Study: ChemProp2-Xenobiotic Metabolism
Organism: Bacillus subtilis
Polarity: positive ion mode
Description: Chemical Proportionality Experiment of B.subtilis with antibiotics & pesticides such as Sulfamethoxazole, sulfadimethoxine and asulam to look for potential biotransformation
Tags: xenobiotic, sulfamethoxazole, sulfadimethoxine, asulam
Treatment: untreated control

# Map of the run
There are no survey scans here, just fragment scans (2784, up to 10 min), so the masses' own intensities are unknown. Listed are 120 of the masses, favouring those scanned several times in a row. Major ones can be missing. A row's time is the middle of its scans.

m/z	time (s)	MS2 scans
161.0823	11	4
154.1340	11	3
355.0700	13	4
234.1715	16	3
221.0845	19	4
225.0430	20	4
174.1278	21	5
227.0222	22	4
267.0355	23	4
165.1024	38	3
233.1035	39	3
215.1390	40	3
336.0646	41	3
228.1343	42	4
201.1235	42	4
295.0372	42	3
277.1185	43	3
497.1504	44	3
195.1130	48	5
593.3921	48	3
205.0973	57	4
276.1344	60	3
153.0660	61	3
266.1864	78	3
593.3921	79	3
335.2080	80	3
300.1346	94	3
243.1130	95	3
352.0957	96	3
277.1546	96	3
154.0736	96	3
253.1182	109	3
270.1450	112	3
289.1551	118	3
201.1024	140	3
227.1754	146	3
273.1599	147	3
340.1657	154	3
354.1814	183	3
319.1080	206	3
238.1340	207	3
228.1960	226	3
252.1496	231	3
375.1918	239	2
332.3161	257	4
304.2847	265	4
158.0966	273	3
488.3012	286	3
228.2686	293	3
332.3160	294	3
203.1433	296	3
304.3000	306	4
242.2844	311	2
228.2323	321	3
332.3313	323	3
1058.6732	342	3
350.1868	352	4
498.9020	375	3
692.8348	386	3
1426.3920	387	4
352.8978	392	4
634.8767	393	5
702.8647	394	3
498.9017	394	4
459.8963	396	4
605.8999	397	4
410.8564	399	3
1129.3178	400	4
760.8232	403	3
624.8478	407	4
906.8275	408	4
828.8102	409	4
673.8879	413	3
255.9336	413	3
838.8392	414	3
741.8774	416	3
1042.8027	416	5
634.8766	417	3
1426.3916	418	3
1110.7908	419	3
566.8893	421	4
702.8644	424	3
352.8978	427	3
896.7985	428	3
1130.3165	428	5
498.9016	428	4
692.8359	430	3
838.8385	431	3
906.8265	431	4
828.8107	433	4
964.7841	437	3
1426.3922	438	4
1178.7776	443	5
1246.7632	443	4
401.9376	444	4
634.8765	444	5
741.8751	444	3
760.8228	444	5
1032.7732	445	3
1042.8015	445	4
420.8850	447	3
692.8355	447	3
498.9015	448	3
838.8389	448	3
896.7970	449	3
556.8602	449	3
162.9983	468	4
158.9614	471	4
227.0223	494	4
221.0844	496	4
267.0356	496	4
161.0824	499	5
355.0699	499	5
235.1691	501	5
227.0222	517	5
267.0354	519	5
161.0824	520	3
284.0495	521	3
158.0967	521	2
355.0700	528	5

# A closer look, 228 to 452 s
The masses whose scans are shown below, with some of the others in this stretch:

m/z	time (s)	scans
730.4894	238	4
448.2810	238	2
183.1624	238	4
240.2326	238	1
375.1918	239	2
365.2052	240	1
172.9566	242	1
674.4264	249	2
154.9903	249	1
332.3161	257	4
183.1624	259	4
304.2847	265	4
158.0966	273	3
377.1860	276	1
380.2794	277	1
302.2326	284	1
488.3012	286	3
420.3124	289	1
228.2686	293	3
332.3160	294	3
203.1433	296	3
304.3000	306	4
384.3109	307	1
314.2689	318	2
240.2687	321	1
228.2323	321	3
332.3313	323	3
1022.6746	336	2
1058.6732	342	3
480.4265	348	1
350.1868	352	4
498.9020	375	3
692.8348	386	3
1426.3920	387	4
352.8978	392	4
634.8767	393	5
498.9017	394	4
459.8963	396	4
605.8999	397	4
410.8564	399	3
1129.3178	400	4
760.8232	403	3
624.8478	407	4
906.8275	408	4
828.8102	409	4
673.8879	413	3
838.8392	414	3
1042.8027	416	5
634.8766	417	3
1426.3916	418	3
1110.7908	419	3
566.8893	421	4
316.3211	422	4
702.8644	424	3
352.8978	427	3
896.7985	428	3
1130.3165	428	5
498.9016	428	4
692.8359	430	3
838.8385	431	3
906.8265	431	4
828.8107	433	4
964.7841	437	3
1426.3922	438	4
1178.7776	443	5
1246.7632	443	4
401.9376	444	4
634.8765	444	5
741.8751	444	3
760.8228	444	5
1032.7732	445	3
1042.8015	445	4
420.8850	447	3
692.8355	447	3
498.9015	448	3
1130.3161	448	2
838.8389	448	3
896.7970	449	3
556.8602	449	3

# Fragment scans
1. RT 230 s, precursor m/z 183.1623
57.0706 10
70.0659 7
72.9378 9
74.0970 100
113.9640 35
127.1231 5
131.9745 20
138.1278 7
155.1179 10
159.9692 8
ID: Small ions: 138.1278 C9H16N+, 127.1231 C7H15N2+, 74.0970 C4H12N+. No confident formula. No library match.

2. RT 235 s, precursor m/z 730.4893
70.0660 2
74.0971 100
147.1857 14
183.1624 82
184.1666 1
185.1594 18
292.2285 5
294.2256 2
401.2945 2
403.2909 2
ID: Tentative formulas, best first: C42H68NO9+ 0.61. If right, neutral C42H67NO9, [M+H]+. If C42H68NO9+: assigned product ions: 292.2285 C18H30NO2+, 74.0971 C4H12N+. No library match.

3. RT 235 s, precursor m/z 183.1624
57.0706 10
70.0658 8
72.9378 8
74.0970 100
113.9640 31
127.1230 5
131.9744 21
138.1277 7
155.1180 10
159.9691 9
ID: Small ions: 138.1277 C9H16N+, 127.1230 C7H15N2+, 74.0970 C4H12N+, 70.0658 C4H8N+. No confident formula. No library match.

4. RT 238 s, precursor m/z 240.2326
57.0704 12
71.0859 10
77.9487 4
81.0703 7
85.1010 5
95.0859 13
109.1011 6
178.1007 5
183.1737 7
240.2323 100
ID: Composition C15H30NO+; not identified further. Possibly formed in the source.
Peaks:
- 57.0704: C4H9+ (C11H21NO lost)
- 71.0859: C5H11+ (C10H19NO lost)
- 81.0703: C6H9+ (C9H21NO lost)
- 85.1010: C6H13+ (C9H17NO lost)
- 95.0859: C7H11+ (C8H19NO lost)
- 109.1011: C8H13+ (C7H17NO lost)
- 240.2323: C15H30NO+ precursor

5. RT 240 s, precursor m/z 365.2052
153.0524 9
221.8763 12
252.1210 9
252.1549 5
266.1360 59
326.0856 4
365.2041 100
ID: C17H30N2NaO5+; most likely C17H30N2O5 as [M+Na]+. No structure assigned. Likely class: Carboxylic acids and derivatives.
Chance of each structure for C17H30N2O5 [M+Na]+:
- CC(C)CC(=O)C(=O)NC(CC(C)C)C(=O)NC(C(=O)O)C(C)C (in silico): 0.10
- CCC(C)C(NC(=O)C(=O)CC(C)C)C(=O)NC(C(=O)O)C(C)C (in silico): 0.06
- other: 0.84
Peaks:
- 153.0524: C6H10NaO3+
- 252.1210: C11H19NNaO4+ (C6H11NO lost)
- 266.1360: C12H21NNaO4+ (C5H9NO lost)
- 365.2041: C17H30N2NaO5+ precursor

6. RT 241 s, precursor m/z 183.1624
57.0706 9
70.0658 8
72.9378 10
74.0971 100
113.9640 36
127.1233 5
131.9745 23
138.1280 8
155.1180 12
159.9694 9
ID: Small ions: 138.1280 C9H16N+, 127.1233 C7H15N2+. No confident formula. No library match.

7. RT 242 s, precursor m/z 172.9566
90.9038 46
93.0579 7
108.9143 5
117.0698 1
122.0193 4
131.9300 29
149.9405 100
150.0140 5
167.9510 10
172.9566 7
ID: Reads as inorganic or metal-containing ion.

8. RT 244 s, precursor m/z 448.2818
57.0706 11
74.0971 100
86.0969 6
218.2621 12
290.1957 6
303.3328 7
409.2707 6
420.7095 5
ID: Small ions: 86.0969 C5H12N+, 74.0971 C4H12N+. No confident formula. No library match.

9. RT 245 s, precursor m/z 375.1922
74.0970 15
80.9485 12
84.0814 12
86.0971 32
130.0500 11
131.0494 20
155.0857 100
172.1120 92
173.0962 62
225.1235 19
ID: Tentative composition C20H27N2O5+. A better scan would help confirm this.
Chance of each structure for C20H26N2O5 [M+H]+:
- CC(C)CC(=O)C(=O)NC(Cc1ccccc1)C(=O)N1CCCC1C(=O)O (in silico): 0.07
- CCC(C)C(=O)C(=O)NC(Cc1ccccc1)C(=O)N1CCCC1C(=O)O (in silico): 0.05
- other: 0.88
Peaks:
- 74.0970: C4H12N+
- 84.0814: C5H10N+
- 86.0971: C5H12N+
- 130.0500: C5H8NO3+
- 131.0494: C9H7O+
- 155.0857: C12H11+
- 172.1120: C12H14N+
- 173.0962: C12H13O+
- 225.1235: C11H17N2O3+ (C9H10O2 lost)

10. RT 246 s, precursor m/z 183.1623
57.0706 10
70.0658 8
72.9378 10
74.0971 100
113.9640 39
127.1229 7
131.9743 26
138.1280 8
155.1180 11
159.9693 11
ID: Small ions: 138.1280 C9H16N+, 127.1229 C7H15N2+, 74.0971 C4H12N+. No confident formula. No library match.

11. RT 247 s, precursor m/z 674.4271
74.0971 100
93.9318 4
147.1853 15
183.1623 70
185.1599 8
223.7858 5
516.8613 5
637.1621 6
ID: Small ions: 74.0971 C4H12N+. Tentative formulas, best first: C38H60NO9+ 0.33. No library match.

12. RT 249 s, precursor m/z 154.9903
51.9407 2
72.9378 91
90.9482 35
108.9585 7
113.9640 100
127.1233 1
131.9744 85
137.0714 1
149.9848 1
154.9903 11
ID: Reads as inorganic or metal-containing ion.

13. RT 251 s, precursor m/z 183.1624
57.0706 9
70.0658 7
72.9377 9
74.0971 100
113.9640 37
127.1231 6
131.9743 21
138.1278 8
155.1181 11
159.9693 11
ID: Small ions: 138.1278 C9H16N+, 127.1231 C7H15N2+, 74.0971 C4H12N+. No confident formula. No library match.

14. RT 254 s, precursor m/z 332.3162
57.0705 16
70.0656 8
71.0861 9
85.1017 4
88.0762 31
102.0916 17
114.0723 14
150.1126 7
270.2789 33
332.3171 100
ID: C19H42NO3+; most likely C19H41NO3 as [M+H]+. No structure assigned. Likely class: Organonitrogen compounds.
Chance of each structure for C19H41NO3 [M+H]+:
- CCCCCCCCCCCCCN(CCO)CCOCCO (in silico): 0.20
- other: 0.80
Peaks:
- 57.0705: C4H9+
- 70.0656: C4H8N+
- 71.0861: C5H11+
- 85.1017: C6H13+
- 88.0762: C4H10NO+
- 102.0916: C5H12NO+
- 150.1126: C6H16NO3+ (C13H26 lost)
- 270.2789: C17H36NO+ (C2H6O2 lost)
- 332.3171: C19H42NO3+ precursor

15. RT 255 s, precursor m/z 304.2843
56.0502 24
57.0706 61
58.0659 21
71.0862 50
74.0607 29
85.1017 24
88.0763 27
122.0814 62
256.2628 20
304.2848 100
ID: C17H38NO3+; most likely C17H37NO3 as [M+H]+. No structure assigned. Likely class: Organonitrogen compounds.
Chance of each structure for C17H37NO3 [M+H]+:
- N,N-bis(2-hydroxyethyl)tridecan-1-amine oxide, CCCCCCCCCCCCC[N+]([O-])(CCO)CCO: 0.49
- other: 0.51
Peaks:
- 56.0502: C3H6N+
- 57.0706: C4H9+
- 58.0659: C3H8N+
- 71.0862: C5H11+
- 74.0607: C3H8NO+
- 85.1017: C6H13+
- 88.0763: C4H10NO+
- 122.0814: C4H12NO3+ (C13H26 lost)
- 304.2848: C17H38NO3+ precursor

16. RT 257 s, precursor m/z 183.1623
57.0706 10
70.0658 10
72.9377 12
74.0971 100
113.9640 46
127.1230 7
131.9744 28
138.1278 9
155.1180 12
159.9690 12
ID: Small ions: 138.1278 C9H16N+, 127.1230 C7H15N2+. No confident formula. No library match.

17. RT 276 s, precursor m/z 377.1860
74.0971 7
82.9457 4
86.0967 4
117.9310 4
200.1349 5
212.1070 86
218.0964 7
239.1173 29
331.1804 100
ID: C23H25N2O3+; most likely C23H24N2O3 as [M+H]+. No structure assigned.
Peaks:
- 74.0971: C4H12N+
- 86.0967: C5H12N+
- 212.1070: C14H14NO+ (C9H11NO2 lost)
- 218.0964: C16H12N+ (C7H13NO3 lost)
- 331.1804: C22H23N2O+ (CH2O2 lost)

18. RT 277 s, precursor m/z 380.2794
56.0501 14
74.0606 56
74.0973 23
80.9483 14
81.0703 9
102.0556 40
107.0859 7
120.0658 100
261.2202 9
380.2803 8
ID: C22H38NO4+; most likely C22H37NO4 as [M+H]+. No structure assigned. Likely class: Carboxylic acids and derivatives.
Peaks:
- 56.0501: C3H6N+
- 74.0606: C3H8NO+
- 74.0973: C4H12N+
- 81.0703: C6H9+
- 102.0556: C4H8NO2+
- 107.0859: C8H11+
- 120.0658: C4H10NO3+
- 380.2803: C22H38NO4+ precursor

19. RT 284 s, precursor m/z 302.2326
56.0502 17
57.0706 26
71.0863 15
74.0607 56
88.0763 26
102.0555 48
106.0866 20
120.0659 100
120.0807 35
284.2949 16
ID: C16H32NO4+; most likely C16H31NO4 as [M+H]+. No structure assigned. Likely class: Carboxylic acids and derivatives.
Chance of each structure for C16H31NO4 [M+H]+:
- 2-[dodecanoyl(2-hydroxyethyl)amino]acetic acid, CCCCCCCCCCCC(=O)N(CCO)CC(=O)O: 0.39
- Thr-C12:0, CCCCCCCCCCCC(=O)NC(C(=O)O)C(C)O: 0.09
- other: 0.52
Peaks:
- 56.0502: C3H6N+
- 57.0706: C4H9+
- 71.0863: C5H11+
- 74.0607: C3H8NO+
- 88.0763: C4H10NO+
- 102.0555: C4H8NO2+
- 106.0866: C4H12NO2+ (C12H20O2 lost)
- 120.0659: C4H10NO3+ (C12H22O lost)
- 120.0807: C8H10N+

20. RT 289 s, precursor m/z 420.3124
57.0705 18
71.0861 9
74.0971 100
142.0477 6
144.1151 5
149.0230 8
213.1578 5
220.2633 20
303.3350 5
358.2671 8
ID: Composition C25H42NO4+; not identified further.
Peaks:
- 57.0705: C4H9+
- 71.0861: C5H11+
- 74.0971: C4H12N+
- 149.0230: C8H5O3+

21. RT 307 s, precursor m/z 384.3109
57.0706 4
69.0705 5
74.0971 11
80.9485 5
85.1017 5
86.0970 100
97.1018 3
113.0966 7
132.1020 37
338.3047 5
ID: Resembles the [M+H]+ spectrum of FA 13:1 amide of leucine (m/z 326.2690); the precursor differs by +C3H6O. So [M+H]+ of C22H41NO4. The link is tentative.
Peaks:
- 57.0706: C4H9+
- 69.0705: C5H9+
- 86.0970: C5H12N+
- 97.1018: C7H13+
- 113.0966: C7H13O+
- 132.1020: C6H14NO2+

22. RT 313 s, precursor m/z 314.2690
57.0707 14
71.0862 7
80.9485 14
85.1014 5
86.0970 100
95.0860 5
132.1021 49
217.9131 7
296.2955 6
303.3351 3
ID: C18H36NO3+; most likely C18H35NO3 as [M+H]+. No structure assigned. Likely class: Carboxylic acids and derivatives.
Peaks:
- 57.0707: C4H9+
- 71.0862: C5H11+
- 85.1014: C6H13+
- 86.0970: C5H12N+
- 95.0860: C7H11+
- 132.1021: C6H14NO2+ (C12H22O lost)

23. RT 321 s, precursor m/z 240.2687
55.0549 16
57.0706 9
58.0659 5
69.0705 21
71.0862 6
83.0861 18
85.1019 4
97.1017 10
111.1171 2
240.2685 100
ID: C16H34N+; most likely C16H33N as [M+H]+. No structure assigned.
Chance of each structure for C16H33N [M+H]+:
- 2-decyl-6-methylpiperidine, CCCCCCCCCCC1CCCC(C)N1: 0.36
- hexadec-7-en-1-amine, CCCCCCCCC=CCCCCCCN: 0.09
- other: 0.55
Peaks:
- 55.0549: C4H7+ (C12H27N lost)
- 57.0706: C4H9+ (C12H25N lost)
- 58.0659: C3H8N+ (C13H26 lost)
- 69.0705: C5H9+ (C11H25N lost)
- 71.0862: C5H11+ (C11H23N lost)
- 83.0861: C6H11+ (C10H23N lost)
- 85.1019: C6H13+ (C10H21N lost)
- 97.1017: C7H13+ (C9H21N lost)
- 111.1171: C8H15+ (C8H19N lost)
- 240.2685: C16H34N+ precursor

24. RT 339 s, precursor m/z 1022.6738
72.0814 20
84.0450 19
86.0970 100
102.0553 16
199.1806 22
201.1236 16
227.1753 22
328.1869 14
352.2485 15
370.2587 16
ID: C52H92N7O13+; most likely C52H91N7O13 as [M+H]+. No structure assigned. Likely class: Peptidomimetics.
Chance of each structure for C52H91N7O13 [M+H]+:
- CC(C)CCCCCCCCCC1CC(=O)NC(CCC(=O)O)C(=O)NC(CC(C)C)C(=O)NC(CC(C)C)C(=O)NC(C(C)C)C(=O)NC(CC(=O)O)C(=O)NC(CC(C)C)C(=O)NC(C(C)C)C(=O)O1: 0.44
- CCC(C)CCCCCCCCC1CC(=O)NC(CCC(=O)O)C(=O)NC(CC(C)C)C(=O)NC(CC(C)C)C(=O)NC(C(C)C)C(=O)NC(CC(=O)O)C(=O)NC(CC(C)C)C(=O)NC(C(C)C)C(=O)O1: 0.12
- CCCCCCCCCCCCCC1OC(=O)C(CC(C)C)NC(=O)C(CC(C)C)NC(=O)C(CC(=O)O)NC(=O)C(C(C)C)NC(=O)C(CC(C)C)NC(=O)C(C(C)C)NC(=O)C(CCC(=O)O)NC1=O: 0.04
- other: 0.40
Peaks:
- 72.0814: C4H10N+
- 84.0450: C4H6NO+
- 86.0970: C5H12N+
- 102.0553: C4H8NO2+
- 199.1806: C11H23N2O+
- 201.1236: C9H17N2O3+
- 227.1753: C12H23N2O2+
- 328.1869: C15H26N3O5+
- 352.2485: C20H34NO4+
- 370.2587: C20H36NO5+

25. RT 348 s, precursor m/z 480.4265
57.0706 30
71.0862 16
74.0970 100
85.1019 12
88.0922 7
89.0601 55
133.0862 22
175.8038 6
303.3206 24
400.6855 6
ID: Composition C26H58NO6+; not identified further. Likely class: Organooxygen compounds.
Peaks:
- 57.0706: C4H9+
- 71.0862: C5H11+
- 85.1019: C6H13+

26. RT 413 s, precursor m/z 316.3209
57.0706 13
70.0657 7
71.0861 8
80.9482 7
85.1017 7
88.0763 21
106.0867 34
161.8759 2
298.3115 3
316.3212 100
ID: Composition C19H42NO2+; not identified further.
Peaks:
- 57.0706: C4H9+
- 71.0861: C5H11+
- 85.1017: C6H13+
- 298.3115: C19H40NO+ (H2O lost)
- 316.3212: C19H42NO2+ precursor

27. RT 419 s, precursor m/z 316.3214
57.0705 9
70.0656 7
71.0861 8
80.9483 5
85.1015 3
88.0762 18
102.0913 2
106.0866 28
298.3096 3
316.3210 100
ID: Composition C19H42NO2+; not identified further.
Peaks:
- 57.0705: C4H9+
- 71.0861: C5H11+
- 85.1015: C6H13+
- 316.3210: C19H42NO2+ precursor

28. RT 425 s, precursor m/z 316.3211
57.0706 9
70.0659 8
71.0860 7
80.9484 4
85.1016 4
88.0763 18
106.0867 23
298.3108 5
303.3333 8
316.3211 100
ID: Composition C19H42NO2+; not identified further.
Peaks:
- 57.0706: C4H9+
- 71.0860: C5H11+
- 85.1016: C6H13+
- 298.3108: C19H40NO+ (H2O lost)
- 316.3211: C19H42NO2+ precursor

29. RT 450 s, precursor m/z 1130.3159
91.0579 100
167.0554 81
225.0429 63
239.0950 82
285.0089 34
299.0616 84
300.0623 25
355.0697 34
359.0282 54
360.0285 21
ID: Reads as siloxane background ion.

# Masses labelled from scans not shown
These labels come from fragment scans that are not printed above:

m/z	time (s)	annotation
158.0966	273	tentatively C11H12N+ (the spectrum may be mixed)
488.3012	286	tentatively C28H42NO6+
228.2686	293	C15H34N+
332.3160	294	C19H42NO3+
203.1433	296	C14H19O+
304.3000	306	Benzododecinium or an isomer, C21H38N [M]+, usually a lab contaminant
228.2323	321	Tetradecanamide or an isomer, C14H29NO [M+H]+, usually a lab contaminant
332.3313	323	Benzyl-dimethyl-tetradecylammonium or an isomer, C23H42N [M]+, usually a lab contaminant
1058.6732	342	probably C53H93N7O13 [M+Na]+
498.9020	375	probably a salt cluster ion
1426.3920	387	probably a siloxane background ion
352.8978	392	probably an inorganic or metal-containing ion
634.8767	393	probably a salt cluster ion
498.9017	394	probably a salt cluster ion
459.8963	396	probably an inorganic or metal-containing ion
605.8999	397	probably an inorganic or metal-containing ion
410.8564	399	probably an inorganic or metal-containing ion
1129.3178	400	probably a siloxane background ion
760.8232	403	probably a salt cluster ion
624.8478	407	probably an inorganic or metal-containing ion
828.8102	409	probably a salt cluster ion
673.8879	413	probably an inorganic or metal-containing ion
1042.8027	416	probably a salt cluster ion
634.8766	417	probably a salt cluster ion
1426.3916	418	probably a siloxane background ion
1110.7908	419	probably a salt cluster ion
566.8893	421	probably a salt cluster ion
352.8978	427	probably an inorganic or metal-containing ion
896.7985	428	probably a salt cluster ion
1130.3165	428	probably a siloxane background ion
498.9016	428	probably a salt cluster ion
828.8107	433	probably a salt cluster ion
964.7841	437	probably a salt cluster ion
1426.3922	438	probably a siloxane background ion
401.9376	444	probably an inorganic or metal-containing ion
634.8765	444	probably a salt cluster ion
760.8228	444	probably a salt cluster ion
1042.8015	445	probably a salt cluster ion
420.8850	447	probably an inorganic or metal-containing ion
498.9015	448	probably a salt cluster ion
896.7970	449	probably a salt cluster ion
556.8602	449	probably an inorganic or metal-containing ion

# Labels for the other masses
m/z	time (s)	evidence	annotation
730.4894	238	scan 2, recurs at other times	unlabelled (perhaps background, or a peak's tail)
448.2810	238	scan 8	unlabelled
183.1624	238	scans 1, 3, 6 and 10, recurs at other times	unlabelled (perhaps background, or a peak's tail)
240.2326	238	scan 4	C15H30NO+
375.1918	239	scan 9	tentatively C20H27N2O5+
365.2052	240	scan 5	probably C17H30N2O5 [M+Na]+
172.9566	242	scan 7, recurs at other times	probably an inorganic or metal-containing ion (perhaps background, or a peak's tail)
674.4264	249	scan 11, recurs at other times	unlabelled (perhaps background, or a peak's tail)
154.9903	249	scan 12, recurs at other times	probably an inorganic or metal-containing ion (perhaps background, or a peak's tail)
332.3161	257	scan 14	probably C19H41NO3 [M+H]+
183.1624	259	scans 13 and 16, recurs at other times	unlabelled (perhaps background, or a peak's tail)
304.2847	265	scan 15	probably C17H37NO3 [M+H]+
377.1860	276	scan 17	probably C23H24N2O3 [M+H]+
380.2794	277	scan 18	probably C22H37NO4 [M+H]+
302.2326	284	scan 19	probably C16H31NO4 [M+H]+
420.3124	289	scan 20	C25H42NO4+
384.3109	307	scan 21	probably C22H41NO4 [M+H]+
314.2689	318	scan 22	probably C18H35NO3 [M+H]+
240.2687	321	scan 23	probably C16H33N [M+H]+
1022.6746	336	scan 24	probably C52H91N7O13 [M+H]+
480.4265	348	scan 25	C26H58NO6+
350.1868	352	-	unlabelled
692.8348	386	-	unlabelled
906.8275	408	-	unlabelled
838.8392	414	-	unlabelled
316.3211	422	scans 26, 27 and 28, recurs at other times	C19H42NO2+ (perhaps background, or a peak's tail)
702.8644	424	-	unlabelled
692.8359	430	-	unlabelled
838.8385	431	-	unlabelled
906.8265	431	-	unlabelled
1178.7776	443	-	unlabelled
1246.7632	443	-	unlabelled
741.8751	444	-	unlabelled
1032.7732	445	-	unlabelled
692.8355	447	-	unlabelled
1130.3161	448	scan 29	probably a siloxane background ion
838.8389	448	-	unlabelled